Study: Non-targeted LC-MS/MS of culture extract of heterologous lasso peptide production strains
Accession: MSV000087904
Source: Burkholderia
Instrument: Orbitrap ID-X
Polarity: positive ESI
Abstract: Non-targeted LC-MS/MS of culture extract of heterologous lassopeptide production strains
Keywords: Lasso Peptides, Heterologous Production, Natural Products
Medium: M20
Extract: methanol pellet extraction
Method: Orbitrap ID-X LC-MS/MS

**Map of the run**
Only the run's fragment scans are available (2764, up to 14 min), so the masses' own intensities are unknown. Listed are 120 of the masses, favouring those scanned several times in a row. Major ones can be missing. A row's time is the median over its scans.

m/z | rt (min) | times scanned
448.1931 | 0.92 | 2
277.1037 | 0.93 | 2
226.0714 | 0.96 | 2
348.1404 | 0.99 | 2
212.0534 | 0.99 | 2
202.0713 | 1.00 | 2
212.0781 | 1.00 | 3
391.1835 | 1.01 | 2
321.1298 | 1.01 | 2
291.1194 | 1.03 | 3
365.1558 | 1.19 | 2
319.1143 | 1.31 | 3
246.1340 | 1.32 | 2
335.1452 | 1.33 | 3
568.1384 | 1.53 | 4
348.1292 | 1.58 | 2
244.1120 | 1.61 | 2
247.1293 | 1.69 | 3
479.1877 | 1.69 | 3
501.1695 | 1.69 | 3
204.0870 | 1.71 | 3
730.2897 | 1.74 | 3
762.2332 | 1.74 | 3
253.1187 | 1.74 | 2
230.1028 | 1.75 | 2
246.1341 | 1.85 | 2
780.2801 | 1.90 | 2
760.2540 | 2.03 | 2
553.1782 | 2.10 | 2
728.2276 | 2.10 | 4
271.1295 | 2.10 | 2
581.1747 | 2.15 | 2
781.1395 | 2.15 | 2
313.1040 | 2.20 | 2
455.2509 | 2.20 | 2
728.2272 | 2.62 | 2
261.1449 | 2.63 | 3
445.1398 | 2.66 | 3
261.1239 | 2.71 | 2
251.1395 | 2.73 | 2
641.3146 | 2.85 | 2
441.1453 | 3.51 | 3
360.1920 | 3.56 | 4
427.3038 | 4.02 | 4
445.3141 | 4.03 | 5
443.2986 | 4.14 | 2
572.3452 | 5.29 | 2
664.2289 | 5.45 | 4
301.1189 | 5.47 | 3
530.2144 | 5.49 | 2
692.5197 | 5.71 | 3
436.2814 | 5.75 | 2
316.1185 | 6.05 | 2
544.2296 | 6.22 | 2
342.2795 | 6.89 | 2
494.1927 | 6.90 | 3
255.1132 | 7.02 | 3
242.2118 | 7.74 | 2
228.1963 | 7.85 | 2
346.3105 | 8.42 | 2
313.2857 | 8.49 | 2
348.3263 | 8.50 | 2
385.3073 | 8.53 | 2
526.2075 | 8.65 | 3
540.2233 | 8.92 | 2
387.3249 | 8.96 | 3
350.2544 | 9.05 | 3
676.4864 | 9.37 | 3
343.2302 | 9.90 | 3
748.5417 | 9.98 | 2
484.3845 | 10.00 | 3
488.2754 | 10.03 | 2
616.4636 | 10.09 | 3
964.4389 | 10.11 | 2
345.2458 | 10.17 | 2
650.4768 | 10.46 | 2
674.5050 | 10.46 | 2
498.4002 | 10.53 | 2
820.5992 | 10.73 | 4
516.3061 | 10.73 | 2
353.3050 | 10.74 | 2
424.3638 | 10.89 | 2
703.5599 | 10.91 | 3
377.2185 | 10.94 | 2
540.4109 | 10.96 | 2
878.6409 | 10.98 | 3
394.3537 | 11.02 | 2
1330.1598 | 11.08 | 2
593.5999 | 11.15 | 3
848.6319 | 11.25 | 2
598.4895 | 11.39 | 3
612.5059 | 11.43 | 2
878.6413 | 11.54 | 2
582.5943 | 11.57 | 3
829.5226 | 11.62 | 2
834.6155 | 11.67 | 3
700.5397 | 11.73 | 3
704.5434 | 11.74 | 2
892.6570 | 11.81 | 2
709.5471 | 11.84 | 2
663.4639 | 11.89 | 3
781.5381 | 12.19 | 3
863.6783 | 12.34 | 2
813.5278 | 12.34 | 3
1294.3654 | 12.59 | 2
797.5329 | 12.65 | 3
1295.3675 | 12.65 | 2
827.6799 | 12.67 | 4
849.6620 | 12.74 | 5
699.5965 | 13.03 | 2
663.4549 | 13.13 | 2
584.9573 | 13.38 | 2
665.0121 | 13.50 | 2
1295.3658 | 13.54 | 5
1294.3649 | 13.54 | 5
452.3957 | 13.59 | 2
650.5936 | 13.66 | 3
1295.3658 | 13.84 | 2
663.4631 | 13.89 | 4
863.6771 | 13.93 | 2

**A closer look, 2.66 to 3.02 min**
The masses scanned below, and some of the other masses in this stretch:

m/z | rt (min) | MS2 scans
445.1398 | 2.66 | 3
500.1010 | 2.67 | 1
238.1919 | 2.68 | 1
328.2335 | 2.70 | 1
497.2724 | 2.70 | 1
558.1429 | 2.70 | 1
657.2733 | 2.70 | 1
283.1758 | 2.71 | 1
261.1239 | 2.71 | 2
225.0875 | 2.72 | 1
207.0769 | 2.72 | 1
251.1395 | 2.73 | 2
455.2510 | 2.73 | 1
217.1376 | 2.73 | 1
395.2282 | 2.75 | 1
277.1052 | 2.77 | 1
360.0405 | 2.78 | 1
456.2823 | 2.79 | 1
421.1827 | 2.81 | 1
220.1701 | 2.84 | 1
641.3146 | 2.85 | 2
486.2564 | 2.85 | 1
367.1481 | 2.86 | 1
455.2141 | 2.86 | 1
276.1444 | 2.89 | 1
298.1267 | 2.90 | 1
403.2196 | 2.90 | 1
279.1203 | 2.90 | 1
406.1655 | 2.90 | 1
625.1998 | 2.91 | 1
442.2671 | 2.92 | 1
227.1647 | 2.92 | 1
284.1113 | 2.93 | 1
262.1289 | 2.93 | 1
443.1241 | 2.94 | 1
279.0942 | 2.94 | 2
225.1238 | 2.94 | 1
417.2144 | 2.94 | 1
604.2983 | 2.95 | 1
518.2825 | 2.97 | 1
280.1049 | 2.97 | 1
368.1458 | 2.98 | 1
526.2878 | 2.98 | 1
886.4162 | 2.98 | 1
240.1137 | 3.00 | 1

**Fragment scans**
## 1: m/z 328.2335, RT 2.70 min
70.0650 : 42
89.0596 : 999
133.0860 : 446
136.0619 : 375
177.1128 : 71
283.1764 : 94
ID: Likely formula C14H30O7 ([M+NH4]+, ion C14H34NO7+). Likely class: Organooxygen compounds.
Peak formulas, by exact mass: 89.0596: C4H9O2+; 133.0860: C6H13O3+; 177.1128: C8H17O4+; 283.1764: C12H27O7+ (loss of C2H7N)
Chance of each structure for C14H30O7 [M+NH4]+: CCOCCOCCOCCOCCOCCOCCO, p=48%; CCC(O)COCCOCCOCCOCCOCCO, p=3%; something else, p=49%

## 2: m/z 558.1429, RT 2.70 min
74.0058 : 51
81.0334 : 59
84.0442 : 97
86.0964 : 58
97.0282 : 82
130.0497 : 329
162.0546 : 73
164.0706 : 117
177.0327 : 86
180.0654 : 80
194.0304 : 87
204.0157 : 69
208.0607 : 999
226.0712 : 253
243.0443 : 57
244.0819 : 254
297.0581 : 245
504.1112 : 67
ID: By mass alone: 130.0497 C5H8NO3+, 97.0282 C5H5O2+, 86.0964 C5H12N+, 84.0442 C4H6NO+, 81.0334 C5H5O+. Candidate ion formulas, none certain: C27H28NO10S+, score 0.43.

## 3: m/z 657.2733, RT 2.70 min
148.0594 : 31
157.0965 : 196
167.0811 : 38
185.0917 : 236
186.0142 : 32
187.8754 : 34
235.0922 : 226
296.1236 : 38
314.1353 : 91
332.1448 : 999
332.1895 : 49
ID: Ion formula C27H41N6O13+; adduct and structure open. Likely class: Peptidomimetics.
Peak formulas, by exact mass: 157.0965: C7H13N2O2+; 185.0917: C8H13N2O3+; 235.0922: C8H15N2O6+; 314.1353: C13H20N3O6+

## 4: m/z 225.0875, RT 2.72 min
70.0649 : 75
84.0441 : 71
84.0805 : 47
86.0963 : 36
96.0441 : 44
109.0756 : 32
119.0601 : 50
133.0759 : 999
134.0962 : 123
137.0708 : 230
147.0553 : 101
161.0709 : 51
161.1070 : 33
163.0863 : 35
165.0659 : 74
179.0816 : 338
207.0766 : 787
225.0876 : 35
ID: Likely formula C10H12N2O4 ([M+H]+, ion C10H13N2O4+).
Peak formulas, by exact mass: 70.0649: C4H8N+ (loss of C6H5NO4); 84.0441: C4H6NO+ (loss of C6H7NO3); 84.0805: C5H10N+ (loss of C5H3NO4); 96.0441: C5H6NO+ (loss of C5H7NO3); 119.0601: C7H7N2+ (loss of C3H6O4); 133.0759: C8H9N2+ (loss of C2H4O4); 134.0962: C9H12N+ (loss of CHNO4); 137.0708: C7H9N2O+ (loss of C3H4O3); 147.0553: C8H7N2O+ (loss of C2H6O3); 161.0709: C9H9N2O+ (loss of CH2O2 + H2O); 165.0659: C8H9N2O2+ (loss of C2H4O2); 179.0816: C9H11N2O2+ (loss of CH2O2); 207.0766: C10H11N2O3+ (loss of H2O); 225.0876: precursor
Chance of each structure for C10H12N2O4 [M+H]+: 3-[5-(2-carboxyethyl)pyrazin-2-yl]propanoic acid, O=C(O)CCc1cnc(CCC(=O)O)cn1, p=28%; something else, p=72%

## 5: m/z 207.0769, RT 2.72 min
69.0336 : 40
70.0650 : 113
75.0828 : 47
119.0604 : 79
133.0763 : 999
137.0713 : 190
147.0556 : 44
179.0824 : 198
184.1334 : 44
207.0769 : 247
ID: Elutes with scan 4, and together they fit one molecule, C10H12N2O4, as [M+H]+ there and [M+H-H2O]+ here. The ion is then C10H11N2O3+.
Peak formulas, by exact mass: 70.0650: C4H8N+ (loss of C6H3NO3); 119.0604: C7H7N2+ (loss of C3H4O3); 133.0763: C8H9N2+ (loss of C2H2O3); 137.0713: C7H9N2O+ (loss of C3H2O2); 147.0556: C8H7N2O+ (loss of C2H4O2); 179.0824: C9H11N2O2+ (loss of CO); 207.0769: precursor

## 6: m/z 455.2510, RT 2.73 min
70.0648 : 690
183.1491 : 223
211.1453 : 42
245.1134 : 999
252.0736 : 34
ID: Likely formula C21H34N4O7 ([M+H]+, ion C21H35N4O7+). Likely class: Polypeptides.
Peak formulas, by exact mass: 70.0648: C4H8N+; 183.1491: C10H19N2O+; 245.1134: C10H17N2O5+

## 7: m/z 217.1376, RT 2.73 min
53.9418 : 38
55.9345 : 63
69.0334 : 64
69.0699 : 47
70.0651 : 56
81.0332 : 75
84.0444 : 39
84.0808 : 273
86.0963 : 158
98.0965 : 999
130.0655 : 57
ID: Tentative composition C10H21N2OS+.
Peak formulas, by exact mass: 69.0334: C4H5O+ (loss of C6H16N2S); 69.0699: C5H9+ (loss of C5H12N2OS); 70.0651: C4H8N+ (loss of C6H13NOS); 81.0332: C5H5O+; 84.0808: C5H10N+ (loss of C5H11NOS); 86.0963: C5H12N+ (loss of C5H9NOS); 98.0965: C6H12N+ (loss of C4H9NOS)

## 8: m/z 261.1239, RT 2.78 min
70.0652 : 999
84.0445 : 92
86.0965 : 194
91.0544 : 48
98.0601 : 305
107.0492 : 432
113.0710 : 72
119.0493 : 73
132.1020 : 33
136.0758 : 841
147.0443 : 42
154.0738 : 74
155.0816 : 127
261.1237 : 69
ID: Neutral formula C14H16N2O3 ([M+H]+); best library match cyclo(tyrosyl-prolyl), SMILES O=C1C(Cc2ccc(O)cc2)N=C(O)C2CCCN12. Class: Carboxylic acids and derivatives.
Peak formulas, by exact mass: 70.0652: C4H8N+ pyrrolinium (proline/pyrrolidine immonium); 98.0601: C5H8NO+ (loss of C9H9NO2); 107.0492: C7H7O+ hydroxybenzyl; 113.0710: C5H9N2O+ (loss of C9H8O2); 119.0493: C8H7O+ (loss of C6H10N2O2); 136.0758: C8H10NO+ tyrosine immonium; 147.0443: C9H7O2+ (loss of C5H10N2O); 155.0816: C7H11N2O2+ (loss of C7H6O); 261.1237: precursor

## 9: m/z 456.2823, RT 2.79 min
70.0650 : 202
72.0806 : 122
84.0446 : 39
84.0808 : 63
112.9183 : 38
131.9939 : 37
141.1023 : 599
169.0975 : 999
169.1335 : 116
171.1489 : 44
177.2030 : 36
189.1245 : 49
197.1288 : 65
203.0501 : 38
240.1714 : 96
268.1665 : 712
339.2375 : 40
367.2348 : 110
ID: Likely formula C21H37N5O6 ([M+H]+, ion C21H38N5O6+). Likely class: Polypeptides.
Peak formulas, by exact mass: 70.0650: C4H8N+; 72.0806: C4H10N+; 84.0808: C5H10N+; 141.1023: C7H13N2O+; 169.0975: C8H13N2O2+; 169.1335: C9H17N2O+; 171.1489: C9H19N2O+; 197.1288: C10H17N2O2+; 240.1714: C12H22N3O2+; 339.2375: C17H31N4O3+ (loss of C4H7NO3); 367.2348: C18H31N4O4+ (loss of C3H7NO2)
Chance of each structure for C21H37N5O6 [M+H]+: CC(N)C(=O)N1CCCC1C(=O)NC(C(=O)NC(C(=O)NC(C)C(=O)O)C(C)C)C(C)C (in silico), p=22%; something else, p=78%

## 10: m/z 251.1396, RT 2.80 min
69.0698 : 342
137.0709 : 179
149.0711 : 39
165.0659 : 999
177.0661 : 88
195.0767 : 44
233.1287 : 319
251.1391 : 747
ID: Ion formula C13H19N2O3+; adduct and structure open.
Peak formulas, by exact mass: 69.0698: C5H9+ (loss of C8H10N2O3); 137.0709: C7H9N2O+ (loss of C6H10O2); 165.0659: C8H9N2O2+ (loss of C5H10O); 177.0661: C9H9N2O2+ (loss of C4H10O); 195.0767: C9H11N2O3+ (loss of C4H8); 233.1287: C13H17N2O2+ (loss of H2O); 251.1391: precursor

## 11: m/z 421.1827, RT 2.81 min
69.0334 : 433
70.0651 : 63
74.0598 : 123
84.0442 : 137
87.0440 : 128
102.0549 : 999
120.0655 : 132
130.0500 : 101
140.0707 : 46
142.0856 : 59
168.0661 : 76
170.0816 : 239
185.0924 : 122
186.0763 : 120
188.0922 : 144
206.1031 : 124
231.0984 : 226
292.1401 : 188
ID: Mass differences fit C5H7NO3 to 292.1401. Candidate ion formulas, none certain: C17H29N2O10+, score 0.79. If right, neutral C17H28N2O10, [M+H]+. If C17H29N2O10+: fragments: 292.1401 C12H22NO7+, 231.0984 C9H15N2O5+, 206.1031 C8H16NO5+, 188.0922 C8H14NO4+, 186.0763 C8H12NO4+, 185.0924 C8H13N2O3+, 170.0816 C8H12NO3+, 168.0661 C8H10NO3+, 142.0856 C7H12NO2+, 140.0707 C7H10NO2+, 130.0500 C5H8NO3+, 120.0655 C4H10NO3+, 102.0549 C4H8NO2+, 87.0440 C4H7O2+, 84.0442 C4H6NO+, 74.0598 C3H8NO+, 70.0651 C4H8N+, 69.0334 C4H5O+.

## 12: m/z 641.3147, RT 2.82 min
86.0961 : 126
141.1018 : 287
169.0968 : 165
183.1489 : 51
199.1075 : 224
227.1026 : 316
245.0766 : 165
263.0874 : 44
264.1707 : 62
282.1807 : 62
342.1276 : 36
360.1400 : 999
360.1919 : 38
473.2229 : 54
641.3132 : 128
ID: Likely formula C28H44N6O11 ([M+H]+, ion C28H45N6O11+).
Peak formulas, by exact mass: 86.0961: C5H12N+; 141.1018: C7H13N2O+; 169.0968: C8H13N2O2+; 183.1489: C10H19N2O+; 199.1075: C9H15N2O3+; 227.1026: C10H15N2O4+; 245.0766: C9H13N2O6+; 264.1707: C14H22N3O2+; 282.1807: C14H24N3O3+; 360.1400: C14H22N3O8+; 473.2229: C20H33N4O9+ (loss of C8H12N2O2); 641.3132: precursor

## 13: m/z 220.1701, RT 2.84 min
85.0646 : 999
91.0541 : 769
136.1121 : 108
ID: Ion formula C14H22NO+; adduct and structure open. Likely class: Benzene and substituted derivatives.
Peak formulas, by exact mass: 85.0646: C5H9O+ (loss of C9H13N); 91.0541: C7H7+ (loss of C7H15NO); 136.1121: C9H14N+ (loss of C5H8O)
Chance of each structure: CC(=O)CCC[N+](C)(C)Cc1ccccc1 as [M]+ (in silico), p=14%; 5-[benzyl(ethyl)amino]pentan-2-one, CCN(CCCC(C)=O)Cc1ccccc1 as [M+H]+, p=12%; something else, p=74%

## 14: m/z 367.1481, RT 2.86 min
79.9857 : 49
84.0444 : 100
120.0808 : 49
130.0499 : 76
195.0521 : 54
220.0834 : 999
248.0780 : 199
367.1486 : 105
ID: By mass alone: 130.0499 C5H8NO3+, 84.0444 C4H6NO+.

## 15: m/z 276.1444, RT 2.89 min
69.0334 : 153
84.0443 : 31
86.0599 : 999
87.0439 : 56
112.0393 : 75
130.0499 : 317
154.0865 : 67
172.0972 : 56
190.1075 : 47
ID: Likely formula C12H21NO6 ([M+H]+, ion C12H22NO6+). Likely class: Carboxylic acids and derivatives.
Peak formulas, by exact mass: 69.0334: C4H5O+; 86.0599: C4H8NO+ (loss of C8H14O5); 87.0439: C4H7O2+ (loss of C8H15NO4); 112.0393: C5H6NO2+ (loss of C7H16O4); 130.0499: C5H8NO3+ (loss of C7H14O3); 154.0865: C8H12NO2+ (loss of C4H10O4); 172.0972: C8H14NO3+ (loss of C4H8O3); 190.1075: C8H16NO4+ (loss of C4H6O2)
Chance of each structure for C12H21NO6 [M+H]+: CC(O)CC(=O)OC(C)CC(=O)NCCCC(=O)O (in silico), p=13%; something else, p=87%

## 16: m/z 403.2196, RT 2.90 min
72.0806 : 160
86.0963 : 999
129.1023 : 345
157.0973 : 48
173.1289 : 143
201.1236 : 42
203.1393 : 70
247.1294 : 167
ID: Likely formula C17H30N4O7 ([M+H]+, ion C17H31N4O7+). Likely class: Polypeptides.
Peak formulas, by exact mass: 72.0806: C4H10N+; 86.0963: C5H12N+; 129.1023: C6H13N2O+; 157.0973: C7H13N2O2+; 173.1289: C8H17N2O2+; 201.1236: C9H17N2O3+; 203.1393: C9H19N2O3+; 247.1294: C10H19N2O5+ (loss of C7H12N2O2)
Chance of each structure for C17H30N4O7 [M+H]+: CC(C)CC(NC(=O)C(NC(=O)CN)C(C)C)C(=O)NC(CC(=O)O)C(=O)O (in silico), p=18%; CCC(C)C(NC(=O)C(NC(=O)CN)C(C)C)C(=O)NC(CC(=O)O)C(=O)O (in silico), p=3%; something else, p=79%

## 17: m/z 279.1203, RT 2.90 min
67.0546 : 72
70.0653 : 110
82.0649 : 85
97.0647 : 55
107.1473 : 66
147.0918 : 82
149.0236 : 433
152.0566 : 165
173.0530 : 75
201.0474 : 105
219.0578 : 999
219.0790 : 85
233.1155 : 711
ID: By mass alone: 147.0918 C9H11N2+, 97.0647 C6H9O+, 82.0649 C5H8N+, 70.0653 C4H8N+, 67.0546 C5H7+.

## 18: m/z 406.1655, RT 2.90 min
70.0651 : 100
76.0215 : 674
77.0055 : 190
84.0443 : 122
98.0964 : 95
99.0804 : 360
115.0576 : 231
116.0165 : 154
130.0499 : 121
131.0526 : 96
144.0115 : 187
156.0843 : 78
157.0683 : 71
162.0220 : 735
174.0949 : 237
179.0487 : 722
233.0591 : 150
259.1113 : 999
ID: Likely formula C16H27N3O7S ([M+H]+, ion C16H28N3O7S+). Likely class: Carboxylic acids and derivatives.
Peak formulas, by exact mass: 70.0651: C4H8N+; 76.0215: C2H6NS+; 77.0055: C2H5OS+; 84.0443: C4H6NO+; 98.0964: C6H12N+; 99.0804: C6H11O+; 115.0576: C6H11S+; 116.0165: C4H6NOS+; 130.0499: C5H8NO3+; 131.0526: C6H11OS+; 144.0115: C5H6NO2S+; 156.0843: C8H14NS+; 157.0683: C8H13OS+; 162.0220: C5H8NO3S+; 174.0949: C8H16NOS+; 233.0591: C8H13N2O4S+ (loss of C8H15NO3); 259.1113: C11H19N2O3S+ (loss of C5H9NO4)
Chance of each structure for C16H27N3O7S [M+H]+: CCCC(CC=O)SCC(NC(=O)CCC(N)C(=O)O)C(=O)NCC(=O)O, p=18%; something else, p=82%

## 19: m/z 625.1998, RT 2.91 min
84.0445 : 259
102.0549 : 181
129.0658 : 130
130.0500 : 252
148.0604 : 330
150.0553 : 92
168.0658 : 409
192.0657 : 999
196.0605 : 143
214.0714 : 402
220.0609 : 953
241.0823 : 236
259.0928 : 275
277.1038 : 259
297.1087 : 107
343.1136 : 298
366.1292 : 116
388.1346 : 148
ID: By mass alone: 168.0658 C8H10NO3+, 130.0500 C5H8NO3+, 129.0658 C5H9N2O2+, 102.0549 C4H8NO2+, 84.0445 C4H6NO+.

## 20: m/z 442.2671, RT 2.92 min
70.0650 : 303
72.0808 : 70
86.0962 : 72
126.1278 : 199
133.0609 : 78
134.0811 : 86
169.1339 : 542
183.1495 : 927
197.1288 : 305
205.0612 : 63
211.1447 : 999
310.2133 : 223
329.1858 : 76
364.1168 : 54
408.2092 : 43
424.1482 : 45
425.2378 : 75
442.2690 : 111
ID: Likely formula C20H35N5O6 ([M+H]+, ion C20H36N5O6+). Likely class: Polypeptides.
Peak formulas, by exact mass: 70.0650: C4H8N+; 72.0808: C4H10N+; 86.0962: C5H12N+; 126.1278: C8H16N+; 133.0609: C4H9N2O3+; 134.0811: C5H12NO3+; 169.1339: C9H17N2O+; 183.1495: C10H19N2O+; 197.1288: C10H17N2O2+; 205.0612: C10H9N2O3+; 211.1447: C11H19N2O2+; 310.2133: C16H28N3O3+ (loss of C4H8N2O3); 329.1858: C19H25N2O3+; 425.2378: C20H33N4O6+ (loss of NH3); 442.2690: precursor

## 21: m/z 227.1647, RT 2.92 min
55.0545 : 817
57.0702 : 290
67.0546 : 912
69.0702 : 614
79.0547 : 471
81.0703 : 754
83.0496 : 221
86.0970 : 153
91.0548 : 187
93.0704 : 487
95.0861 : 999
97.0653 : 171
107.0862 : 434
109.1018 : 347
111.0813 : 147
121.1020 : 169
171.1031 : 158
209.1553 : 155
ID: By mass alone: 109.1018 C8H13+, 107.0862 C8H11+, 97.0653 C6H9O+, 95.0861 C7H11+, 93.0704 C7H9+, 83.0496 C5H7O+, 81.0703 C6H9+, 79.0547 C6H7+, 69.0702 C5H9+, 67.0546 C5H7+, 57.0702 C4H9+, 55.0545 C4H7+.

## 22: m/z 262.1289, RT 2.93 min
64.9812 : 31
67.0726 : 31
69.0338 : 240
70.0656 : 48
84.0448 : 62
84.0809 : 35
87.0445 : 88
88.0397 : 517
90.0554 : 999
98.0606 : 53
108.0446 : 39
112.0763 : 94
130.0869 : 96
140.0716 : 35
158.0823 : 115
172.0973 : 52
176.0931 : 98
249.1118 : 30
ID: Likely formula C11H19NO6 ([M+H]+, ion C11H20NO6+). Likely class: Carboxylic acids and derivatives.
Peak formulas, by exact mass: 69.0338: C4H5O+ (loss of C7H15NO5); 70.0656: C4H8N+ (loss of C7H12O6); 84.0448: C4H6NO+ (loss of C7H14O5); 87.0445: C4H7O2+ (loss of C7H13NO4); 88.0397: C3H6NO2+ (loss of C8H14O4); 90.0554: C3H8NO2+ (loss of C8H12O4); 98.0606: C5H8NO+ (loss of C6H12O5); 112.0763: C6H10NO+ (loss of C5H10O5); 130.0869: C6H12NO2+ (loss of C5H8O4); 172.0973: C8H14NO3+ (loss of C3H6O3)

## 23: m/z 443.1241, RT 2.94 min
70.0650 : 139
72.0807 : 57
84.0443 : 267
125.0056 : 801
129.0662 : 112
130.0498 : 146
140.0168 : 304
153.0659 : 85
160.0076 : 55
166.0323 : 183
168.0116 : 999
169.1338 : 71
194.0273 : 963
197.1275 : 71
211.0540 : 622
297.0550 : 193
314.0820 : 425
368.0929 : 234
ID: Likely formula C17H22N4O8S ([M+H]+, ion C17H23N4O8S+). Likely class: Carboxylic acids and derivatives.
Peak formulas, by exact mass: 70.0650: C4H8N+; 72.0807: C4H10N+; 84.0443: C4H6NO+; 125.0056: C6H5OS+; 129.0662: C5H9N2O2+; 130.0498: C5H8NO3+; 140.0168: C6H6NOS+; 153.0659: C7H9N2O2+; 166.0323: C8H8NOS+; 168.0116: C7H6NO2S+; 169.1338: C9H17N2O+; 194.0273: C9H8NO2S+; 197.1275: C10H17N2O2+; 297.0550: C12H13N2O5S+ (loss of C5H10N2O3)
Chance of each structure for C17H22N4O8S [M+H]+: s-(p-nitrobenzyl)glutathione, NC(CCC(=O)NC(CSCc1ccc([N+](=O)[O-])cc1)C(=O)NCC(=O)O)C(=O)O, p=46%; NC(CCC(=O)NC(CSCc1cccc([N+](=O)[O-])c1)C(=O)NCC(=O)O)C(=O)O, p=11%; NC(CCC(=O)NC(CSCc1ccccc1[N+](=O)[O-])C(=O)NCC(=O)O)C(=O)O, p=9%; something else, p=34%

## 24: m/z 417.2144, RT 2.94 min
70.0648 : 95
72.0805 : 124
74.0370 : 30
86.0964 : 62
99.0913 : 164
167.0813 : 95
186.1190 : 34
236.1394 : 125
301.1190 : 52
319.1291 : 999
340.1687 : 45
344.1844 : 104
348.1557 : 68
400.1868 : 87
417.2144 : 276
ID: Candidate ion formulas, none certain: C21H29N4O5+, score 0.86. If C21H29N4O5+: assigned ions: 400.1868 C21H26N3O5+, 348.1557 C17H22N3O5+, 344.1844 C20H26NO4+, 319.1291 C16H19N2O5+, 301.1190 C16H17N2O4+, 236.1394 C12H18N3O2+, 167.0813 C8H11N2O2+, 99.0913 C5H11N2+, 86.0964 C5H12N+, 72.0805 C4H10N+, 70.0648 C4H8N+.

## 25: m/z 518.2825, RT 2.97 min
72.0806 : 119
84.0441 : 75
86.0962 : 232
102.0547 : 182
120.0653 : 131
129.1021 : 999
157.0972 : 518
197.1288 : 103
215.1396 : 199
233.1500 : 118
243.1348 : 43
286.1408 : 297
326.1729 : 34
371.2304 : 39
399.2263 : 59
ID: Likely formula C22H39N5O9 ([M+H]+, ion C22H40N5O9+). Likely class: Carboxylic acids and derivatives.
Peak formulas, by exact mass: 72.0806: C4H10N+; 84.0441: C4H6NO+; 86.0962: C5H12N+; 102.0547: C4H8NO2+; 120.0653: C4H10NO3+; 129.1021: C6H13N2O+; 157.0972: C7H13N2O2+; 197.1288: C10H17N2O2+; 215.1396: C10H19N2O3+; 233.1500: C10H21N2O4+; 243.1348: C11H19N2O4+

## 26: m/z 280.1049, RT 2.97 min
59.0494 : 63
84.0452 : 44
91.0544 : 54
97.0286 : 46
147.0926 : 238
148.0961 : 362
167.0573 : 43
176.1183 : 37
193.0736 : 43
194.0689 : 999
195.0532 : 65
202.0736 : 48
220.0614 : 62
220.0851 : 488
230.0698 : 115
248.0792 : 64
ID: By mass alone: 148.0961 C6H14NO3+, 91.0544 C7H7+, 59.0494 C3H7O+.

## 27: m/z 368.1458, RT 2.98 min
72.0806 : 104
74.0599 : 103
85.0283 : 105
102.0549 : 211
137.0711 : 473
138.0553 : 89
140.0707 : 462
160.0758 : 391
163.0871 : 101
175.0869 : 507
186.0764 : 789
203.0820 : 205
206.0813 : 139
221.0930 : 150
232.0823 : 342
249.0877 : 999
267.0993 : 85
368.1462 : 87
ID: Tentative composition C16H22N3O7+.
Peak formulas, by exact mass: 72.0806: C4H10N+; 74.0599: C3H8NO+; 85.0283: C4H5O2+; 102.0549: C4H8NO2+; 137.0711: C7H9N2O+; 138.0553: C7H8NO2+; 140.0707: C7H10NO2+; 160.0758: C10H10NO+; 163.0871: C9H11N2O+; 175.0869: C10H11N2O+ (loss of C6H11NO6); 186.0764: C8H12NO4+ (loss of C8H10N2O3); 203.0820: C11H11N2O2+ (loss of C5H11NO5); 206.0813: C11H12NO3+ (loss of C5H10N2O4); 221.0930: C11H13N2O3+ (loss of C5H9NO4); 232.0823: C9H14NO6+ (loss of C7H8N2O); 249.0877: C12H13N2O4+ (loss of C4H9NO3); 368.1462: precursor

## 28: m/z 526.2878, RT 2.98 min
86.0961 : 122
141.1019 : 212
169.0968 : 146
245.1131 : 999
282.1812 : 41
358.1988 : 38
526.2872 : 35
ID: Likely formula C24H39N5O8 ([M+H]+, ion C24H40N5O8+). Likely class: Polypeptides.
Peak formulas, by exact mass: 86.0961: C5H12N+; 141.1019: C7H13N2O+; 169.0968: C8H13N2O2+; 245.1131: C10H17N2O5+; 282.1812: C14H24N3O3+; 526.2872: precursor

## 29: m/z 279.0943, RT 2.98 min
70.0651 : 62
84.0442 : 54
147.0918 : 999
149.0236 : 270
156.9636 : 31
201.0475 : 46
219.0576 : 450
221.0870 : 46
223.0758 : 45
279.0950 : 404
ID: Tentative composition C18H16OP+.

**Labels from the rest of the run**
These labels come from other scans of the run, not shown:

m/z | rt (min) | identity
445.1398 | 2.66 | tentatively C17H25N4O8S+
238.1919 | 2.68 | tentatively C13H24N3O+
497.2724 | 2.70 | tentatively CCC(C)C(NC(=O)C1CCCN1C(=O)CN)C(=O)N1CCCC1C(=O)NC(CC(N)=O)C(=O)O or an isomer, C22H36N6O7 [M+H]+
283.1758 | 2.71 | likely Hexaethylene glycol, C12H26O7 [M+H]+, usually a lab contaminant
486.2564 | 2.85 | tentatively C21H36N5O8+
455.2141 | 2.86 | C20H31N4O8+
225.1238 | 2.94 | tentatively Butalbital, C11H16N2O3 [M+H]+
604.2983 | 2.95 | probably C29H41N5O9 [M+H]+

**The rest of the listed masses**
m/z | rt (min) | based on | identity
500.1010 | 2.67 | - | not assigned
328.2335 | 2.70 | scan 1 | probably C14H30O7 [M+NH4]+, in a PEG-type series, so probably a contaminant
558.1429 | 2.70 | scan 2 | not assigned
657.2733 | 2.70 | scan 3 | C27H41N6O13+
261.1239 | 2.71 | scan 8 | putatively cyclo(tyrosyl-prolyl), C14H16N2O3 [M+H]+
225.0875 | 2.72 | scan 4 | probably C10H12N2O4 [M+H]+
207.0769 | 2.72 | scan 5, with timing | probably [M+H-H2O]+ of the molecule that gives 225.0875 (C10H12N2O4)
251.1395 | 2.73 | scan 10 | C13H19N2O3+
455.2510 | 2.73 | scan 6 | probably C21H34N4O7 [M+H]+
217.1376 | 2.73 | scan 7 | tentatively C10H21N2OS+
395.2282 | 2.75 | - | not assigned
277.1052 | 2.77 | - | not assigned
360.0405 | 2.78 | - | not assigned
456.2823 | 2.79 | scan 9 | probably C21H37N5O6 [M+H]+
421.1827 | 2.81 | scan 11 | not assigned
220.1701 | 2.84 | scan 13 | C14H22NO+
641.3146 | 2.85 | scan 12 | probably C28H44N6O11 [M+H]+
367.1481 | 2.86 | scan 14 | not assigned
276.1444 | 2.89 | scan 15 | probably C12H21NO6 [M+H]+
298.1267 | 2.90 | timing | probably [M+Na]+ of the molecule that gives 276.1444 (C12H21NO6)
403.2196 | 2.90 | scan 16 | probably C17H30N4O7 [M+H]+
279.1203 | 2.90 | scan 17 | not assigned
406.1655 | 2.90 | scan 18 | probably C16H27N3O7S [M+H]+
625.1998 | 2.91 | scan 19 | not assigned
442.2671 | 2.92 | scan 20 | probably C20H35N5O6 [M+H]+
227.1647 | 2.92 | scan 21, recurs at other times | not assigned (perhaps background, or a peak's tail)
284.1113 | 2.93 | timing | probably [M+Na]+ of the molecule that gives 262.1289 (C11H19NO6)
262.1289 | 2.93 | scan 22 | probably C11H19NO6 [M+H]+
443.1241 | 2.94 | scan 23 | probably C17H22N4O8S [M+H]+
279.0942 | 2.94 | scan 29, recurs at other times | tentatively C18H16OP+ (perhaps background, or a peak's tail)
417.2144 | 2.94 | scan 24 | not assigned
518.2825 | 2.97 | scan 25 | probably C22H39N5O9 [M+H]+
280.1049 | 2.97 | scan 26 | not assigned
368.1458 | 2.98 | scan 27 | tentatively C16H22N3O7+
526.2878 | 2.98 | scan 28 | probably C24H39N5O8 [M+H]+
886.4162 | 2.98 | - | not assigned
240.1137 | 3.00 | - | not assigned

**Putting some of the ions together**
- At 2.72 min, 2 masses probably come from one molecule, C10H12N2O4: 225.0875 [M+H]+ and 207.0769 [M+H-H2O]+.
- At 2.89 min, 2 masses probably come from one molecule, C12H21NO6: 276.1444 [M+H]+ and 298.1267 [M+Na]+.
- At 2.93 min, 2 masses probably come from one molecule, C11H19NO6: 262.1289 [M+H]+ and 284.1113 [M+Na]+.